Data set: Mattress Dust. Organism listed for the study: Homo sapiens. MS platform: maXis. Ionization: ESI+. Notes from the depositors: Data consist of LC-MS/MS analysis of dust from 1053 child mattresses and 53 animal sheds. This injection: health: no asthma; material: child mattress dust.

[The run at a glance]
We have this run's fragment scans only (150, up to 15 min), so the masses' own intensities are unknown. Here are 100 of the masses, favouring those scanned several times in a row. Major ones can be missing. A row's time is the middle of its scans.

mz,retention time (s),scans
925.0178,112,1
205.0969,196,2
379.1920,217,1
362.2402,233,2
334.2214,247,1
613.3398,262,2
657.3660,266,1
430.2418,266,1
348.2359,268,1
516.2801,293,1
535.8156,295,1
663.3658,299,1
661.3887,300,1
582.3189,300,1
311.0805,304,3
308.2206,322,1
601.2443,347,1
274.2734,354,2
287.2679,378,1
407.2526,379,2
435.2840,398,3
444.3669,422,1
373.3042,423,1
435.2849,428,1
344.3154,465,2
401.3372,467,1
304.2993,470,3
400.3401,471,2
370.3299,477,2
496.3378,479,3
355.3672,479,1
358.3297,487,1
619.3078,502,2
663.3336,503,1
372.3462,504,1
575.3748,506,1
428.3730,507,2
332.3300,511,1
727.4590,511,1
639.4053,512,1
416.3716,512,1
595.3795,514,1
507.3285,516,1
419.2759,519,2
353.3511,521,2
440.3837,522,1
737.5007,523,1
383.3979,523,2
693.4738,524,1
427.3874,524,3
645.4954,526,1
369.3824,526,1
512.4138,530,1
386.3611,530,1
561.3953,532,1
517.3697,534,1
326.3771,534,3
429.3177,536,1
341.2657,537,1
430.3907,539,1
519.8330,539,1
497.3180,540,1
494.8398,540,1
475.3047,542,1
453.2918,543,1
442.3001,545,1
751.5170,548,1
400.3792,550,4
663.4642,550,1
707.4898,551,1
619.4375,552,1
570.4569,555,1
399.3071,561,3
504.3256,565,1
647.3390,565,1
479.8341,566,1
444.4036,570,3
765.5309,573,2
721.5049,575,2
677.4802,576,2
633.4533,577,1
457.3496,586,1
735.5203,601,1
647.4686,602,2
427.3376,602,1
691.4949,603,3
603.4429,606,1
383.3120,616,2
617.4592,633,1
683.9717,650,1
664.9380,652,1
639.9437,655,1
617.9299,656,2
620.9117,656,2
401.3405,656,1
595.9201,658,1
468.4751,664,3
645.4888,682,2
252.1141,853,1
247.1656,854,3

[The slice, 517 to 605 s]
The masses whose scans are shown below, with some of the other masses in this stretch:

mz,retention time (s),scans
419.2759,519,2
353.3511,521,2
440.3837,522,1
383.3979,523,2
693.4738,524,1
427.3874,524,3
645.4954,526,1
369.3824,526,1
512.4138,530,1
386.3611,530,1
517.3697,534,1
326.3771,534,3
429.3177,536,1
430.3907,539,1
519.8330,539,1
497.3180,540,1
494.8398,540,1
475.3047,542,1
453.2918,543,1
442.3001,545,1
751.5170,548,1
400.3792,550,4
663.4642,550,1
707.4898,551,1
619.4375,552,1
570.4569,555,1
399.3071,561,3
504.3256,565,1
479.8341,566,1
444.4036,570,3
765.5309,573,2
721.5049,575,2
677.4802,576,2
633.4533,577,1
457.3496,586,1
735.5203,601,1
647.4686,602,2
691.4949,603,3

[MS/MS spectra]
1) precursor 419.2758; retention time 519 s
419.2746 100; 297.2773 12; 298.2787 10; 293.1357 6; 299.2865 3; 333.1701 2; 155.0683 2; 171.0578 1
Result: Ion formula probably C23H40NaO5+. Another ion of the same compound would help confirm this.
Fragment ions:
  293.1357 C14H22NaO5+
  297.2773 C19H37O2+
  333.1701 C17H26NaO5+
  419.2746 precursor

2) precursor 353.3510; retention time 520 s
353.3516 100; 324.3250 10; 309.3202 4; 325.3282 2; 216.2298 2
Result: Likely formula C22H44N2O ([M+H]+, ion C22H45N2O+).
Fragment ions:
  216.2298 C13H30NO+
  324.3250 C21H42NO+
  353.3516 precursor
Chance of each structure:
  2-(2-heptadecyl-4,5-dihydroimidazol-1-yl)ethanol, CCCCCCCCCCCCCCCCCC1=NCCN1CCO as [M+H]+ 43%
  CCCCCCCCCCCCCCCC1=NCC[N+]1(CC)CCO as [M]+ 4%
  none of these 53%

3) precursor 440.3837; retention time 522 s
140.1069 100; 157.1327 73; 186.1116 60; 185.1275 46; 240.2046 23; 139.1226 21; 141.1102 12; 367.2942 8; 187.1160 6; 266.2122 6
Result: [M+H]+ of C25H49N3O3; a weak lead is CCCCCCCCCCCC(=O)NC(CCC(=O)NCCCC)C(=O)NCCCC or something close to it.
Fragment ions:
  139.1226 C8H15N2+
  140.1069 C8H14NO+
  157.1327 C8H17N2O+
  185.1275 C9H17N2O2+
  186.1116 C9H16NO3+
  240.2046 C13H26N3O+
  266.2122 C16H28NO2+
  367.2942 C21H39N2O3+

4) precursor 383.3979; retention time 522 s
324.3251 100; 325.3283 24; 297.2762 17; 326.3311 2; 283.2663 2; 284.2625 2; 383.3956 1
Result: [M]+ of C24H51N2O; a weak lead is trimethyl-[3-(octadecanoylamino)propyl]azanium, CCCCCCCCCCCCCCCCCC(=O)NCCC[N+](C)(C)C or something close to it. Class: Fatty Acyls.
Fragment ions:
  324.3251 C21H42NO+
  383.3956 precursor
Chance of each structure for C24H51N2O [M]+:
  trimethyl-[3-(octadecanoylamino)propyl]azanium, CCCCCCCCCCCCCCCCCC(=O)NCCC[N+](C)(C)C 42%
  trimethyl-[2-[methyl(octadecanoyl)amino]ethyl]azanium, CCCCCCCCCCCCCCCCCC(=O)N(C)CC[N+](C)(C)C 4%
  none of these 54%

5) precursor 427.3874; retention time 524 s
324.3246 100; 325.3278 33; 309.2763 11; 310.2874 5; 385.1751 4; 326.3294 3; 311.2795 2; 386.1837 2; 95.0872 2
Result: [M+H]+ of C25H50N2O3; a weak lead is carboxymethyl-dimethyl-[3-(octadecanoylamino)propyl]azanium, CCCCCCCCCCCCCCCCCC(=O)NCCC[N+](C)(C)CC(=O)[O-] or something close to it.
Fragment ions:
  309.2763 C20H37O2+
  324.3246 C21H42NO+

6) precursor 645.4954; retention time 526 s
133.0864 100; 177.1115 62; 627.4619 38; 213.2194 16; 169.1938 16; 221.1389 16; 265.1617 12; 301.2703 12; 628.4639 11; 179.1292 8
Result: By mass alone: 169.1938 C12H25+. Candidate ion formulas, none certain: C35H70N2O6P+, score 0.11.

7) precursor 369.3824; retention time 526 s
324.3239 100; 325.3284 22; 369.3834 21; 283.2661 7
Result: Likely Stearamidopropyl dimethylamine, CCCCCCCCCCCCCCCCCC(=O)NCCCN(C)C or a close isomer (C23H48N2O, [M+H]+). Class: Fatty Acyls.
Fragment ions:
  324.3239 C21H42NO+
  369.3834 precursor

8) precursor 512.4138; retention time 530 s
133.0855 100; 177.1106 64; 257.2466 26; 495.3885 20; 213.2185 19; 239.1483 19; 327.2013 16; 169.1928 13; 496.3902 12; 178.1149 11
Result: [M+NH4]+ of C26H54O8; a weak lead is Dodecylheptaglycol, CCCCCCCCCCCCOCCOCCOCCOCCOCCOCCOCCO or something close to it. Class: Organooxygen compounds.
Fragment ions:
  133.0855 C6H13O3+
  177.1106 C8H17O4+
  239.1483 C10H23O6+
  257.2466 C16H33O2+
  327.2013 C14H31O8+
  495.3885 C26H55O8+

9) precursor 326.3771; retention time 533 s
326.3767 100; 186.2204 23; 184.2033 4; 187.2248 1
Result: Didecyl-dimethylammonium, CCCCCCCCCC[N+](C)(C)CCCCCCCCCC or a close isomer (C22H48N, [M]+). Class: Organonitrogen compounds.
Fragment ions:
  186.2204 C12H28N+
  326.3767 precursor

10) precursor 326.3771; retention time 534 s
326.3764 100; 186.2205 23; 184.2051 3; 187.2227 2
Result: Didecyl-dimethylammonium, CCCCCCCCCC[N+](C)(C)CCCCCCCCCC or a close isomer (C22H48N, [M]+). Class: Organonitrogen compounds.
Fragment ions:
  184.2051 C12H26N+
  186.2205 C12H28N+
  326.3764 precursor

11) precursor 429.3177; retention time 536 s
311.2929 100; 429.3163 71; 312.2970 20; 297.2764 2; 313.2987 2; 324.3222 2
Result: [M+Na]+ of C22H46O6; a weak lead is Laureth-5, CCCCCCCCCCCCOCCOCCOCCOCCOCCO or something close to it. Class: Organooxygen compounds. Another ion of the same compound would help confirm this.
Fragment ions:
  311.2929 C20H39O2+
  429.3163 precursor

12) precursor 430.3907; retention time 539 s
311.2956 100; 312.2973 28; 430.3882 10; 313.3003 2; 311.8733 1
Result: [M]+ of C25H52NO4; a weak lead is bis(2-hydroxyethyl)-methyl-(2-octadecanoyloxyethyl)azanium, CCCCCCCCCCCCCCCCCC(=O)OCC[N+](C)(CCO)CCO or something close to it.
Fragment ions:
  311.2956 C20H39O2+
  430.3882 precursor

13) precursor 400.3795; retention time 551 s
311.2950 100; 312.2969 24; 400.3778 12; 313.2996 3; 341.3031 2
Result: [M]+ of C24H50NO3; a weak lead is 2-hydroxyethyl-dimethyl-(2-octadecanoyloxyethyl)azanium, CCCCCCCCCCCCCCCCCC(=O)OCC[N+](C)(C)CCO or something close to it.
Fragment ions:
  311.2950 C20H39O2+
  400.3778 precursor

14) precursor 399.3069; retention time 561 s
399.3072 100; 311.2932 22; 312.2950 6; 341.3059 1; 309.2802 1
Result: [M+Na]+ of C21H44O5; a weak lead is 2-[2-[2-(2-tridecan-7-yloxyethoxy)ethoxy]ethoxy]ethanol, CCCCCCC(CCCCCC)OCCOCCOCCOCCO or something close to it. Class: Organooxygen compounds. Another ion of the same compound would help confirm this.
Fragment ions:
  311.2932 C20H39O2+
  341.3059 C21H41O3+
  399.3072 precursor

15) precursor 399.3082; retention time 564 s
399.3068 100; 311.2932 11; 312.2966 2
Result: [M+Na]+ of C21H44O5; a weak lead is 2-[2-[2-(2-tridecan-7-yloxyethoxy)ethoxy]ethoxy]ethanol, CCCCCCC(CCCCCC)OCCOCCOCCOCCO or something close to it. Class: Organooxygen compounds. Another ion of the same compound would help confirm this.
Fragment ions:
  311.2932 C20H39O2+
  399.3068 precursor

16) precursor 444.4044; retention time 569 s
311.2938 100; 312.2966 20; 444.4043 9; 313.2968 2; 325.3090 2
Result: Ion formula probably C26H54NO4+.
Fragment ions:
  311.2938 C20H39O2+
  444.4043 precursor
Chance of each structure for C26H54NO4 [M]+:
  CCCCCCCCCCCCCCCCCC(=O)OCC[N+](C)(C)CCOCCO (in silico) 11%
  none of these 89%

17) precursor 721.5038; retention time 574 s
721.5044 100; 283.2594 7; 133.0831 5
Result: Ion formula probably C36H74NaO12+. Another ion of the same compound would help confirm this.

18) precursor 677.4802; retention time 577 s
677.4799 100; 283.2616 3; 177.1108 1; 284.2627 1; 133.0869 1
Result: Likely formula C34H70O11 ([M+Na]+, ion C34H70NaO11+). Another ion of the same compound would help confirm this.
Fragment ions:
  133.0869 C6H13O3+
  177.1108 C8H17O4+
  283.2616 C18H35O2+
  677.4799 precursor

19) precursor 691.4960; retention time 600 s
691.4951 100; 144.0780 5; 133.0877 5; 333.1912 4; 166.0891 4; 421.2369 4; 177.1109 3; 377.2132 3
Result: Likely formula C35H72O11 ([M+Na]+, ion C35H72NaO11+).
Fragment ions:
  133.0877 C6H13O3+
  177.1109 C8H17O4+
  421.2369 C18H38NaO9+
  691.4951 precursor
Chance of each structure for C35H72O11 [M+Na]+:
  CCCCCCCCCCCCCCCOCCOCCOCCOCCOCCOCCOCCOCCOCCOCCO 45%
  CCCCCCCCCCCCCOCCOCCOCCOCCOCCOCCOCCOCCOCCOCCOCC 9%
  CCCCCCCCCCCCOCC(C)OCC(C)OCC(C)OCCOCCOCCOCCOCCOCCOCCO 5%
  none of these 41%

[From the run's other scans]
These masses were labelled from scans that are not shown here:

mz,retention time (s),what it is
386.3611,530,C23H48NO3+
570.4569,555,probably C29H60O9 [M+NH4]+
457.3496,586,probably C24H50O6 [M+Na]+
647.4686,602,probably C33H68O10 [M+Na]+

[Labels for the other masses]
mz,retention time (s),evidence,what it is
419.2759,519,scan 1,tentatively C23H40NaO5+
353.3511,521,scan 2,probably C22H44N2O [M+H]+
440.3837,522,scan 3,"tentatively CCCCCCCCCCCC(=O)NC(CCC(=O)NCCCC)C(=O)NCCCC or an isomer, C25H49N3O3 [M+H]+, usually a lab contaminant"
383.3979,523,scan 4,"tentatively trimethyl-[3-(octadecanoylamino)propyl]azanium or an isomer, C24H51N2O [M]+"
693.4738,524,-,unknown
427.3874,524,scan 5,"tentatively carboxymethyl-dimethyl-[3-(octadecanoylamino)propyl]azanium or an isomer, C25H50N2O3 [M+H]+, usually a lab contaminant"
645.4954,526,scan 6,unknown
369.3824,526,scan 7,"likely Stearamidopropyl dimethylamine or an isomer, C23H48N2O [M+H]+, usually a lab contaminant"
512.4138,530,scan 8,"tentatively Dodecylheptaglycol or an isomer, C26H54O8 [M+NH4]+, usually a lab contaminant"
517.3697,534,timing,"probably [M+Na]+ of the molecule that gives 512.4138 (tentatively Dodecylheptaglycol or an isomer), usually a lab contaminant"
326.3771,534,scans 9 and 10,"Didecyl-dimethylammonium or an isomer, C22H48N [M]+, usually a lab contaminant"
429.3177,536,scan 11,"tentatively Laureth-5 or an isomer, C22H46O6 [M+Na]+, usually a lab contaminant"
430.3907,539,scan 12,"tentatively bis(2-hydroxyethyl)-methyl-(2-octadecanoyloxyethyl)azanium or an isomer, C25H52NO4 [M]+, usually a lab contaminant"
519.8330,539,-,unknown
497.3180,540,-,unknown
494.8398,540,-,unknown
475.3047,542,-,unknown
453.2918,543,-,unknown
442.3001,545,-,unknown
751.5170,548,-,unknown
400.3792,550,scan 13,"tentatively 2-hydroxyethyl-dimethyl-(2-octadecanoyloxyethyl)azanium or an isomer, C24H50NO3 [M]+, usually a lab contaminant"
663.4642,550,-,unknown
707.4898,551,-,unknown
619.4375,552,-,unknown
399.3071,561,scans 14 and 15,"tentatively 2-[2-[2-(2-tridecan-7-yloxyethoxy)ethoxy]ethoxy]ethanol or an isomer, C21H44O5 [M+Na]+, usually a lab contaminant"
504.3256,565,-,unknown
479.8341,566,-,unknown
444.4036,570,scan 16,tentatively C26H54NO4+
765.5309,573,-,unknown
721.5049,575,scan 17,tentatively C36H74NaO12+
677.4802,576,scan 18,probably C34H70O11 [M+Na]+
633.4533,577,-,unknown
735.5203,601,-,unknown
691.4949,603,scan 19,probably C35H72O11 [M+Na]+

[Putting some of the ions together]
- At 530 s, 2 masses probably come from one molecule, tentatively Dodecylheptaglycol or an isomer (C26H54O8), usually a lab contaminant: 512.4138 [M+NH4]+ and 517.3697 [M+Na]+.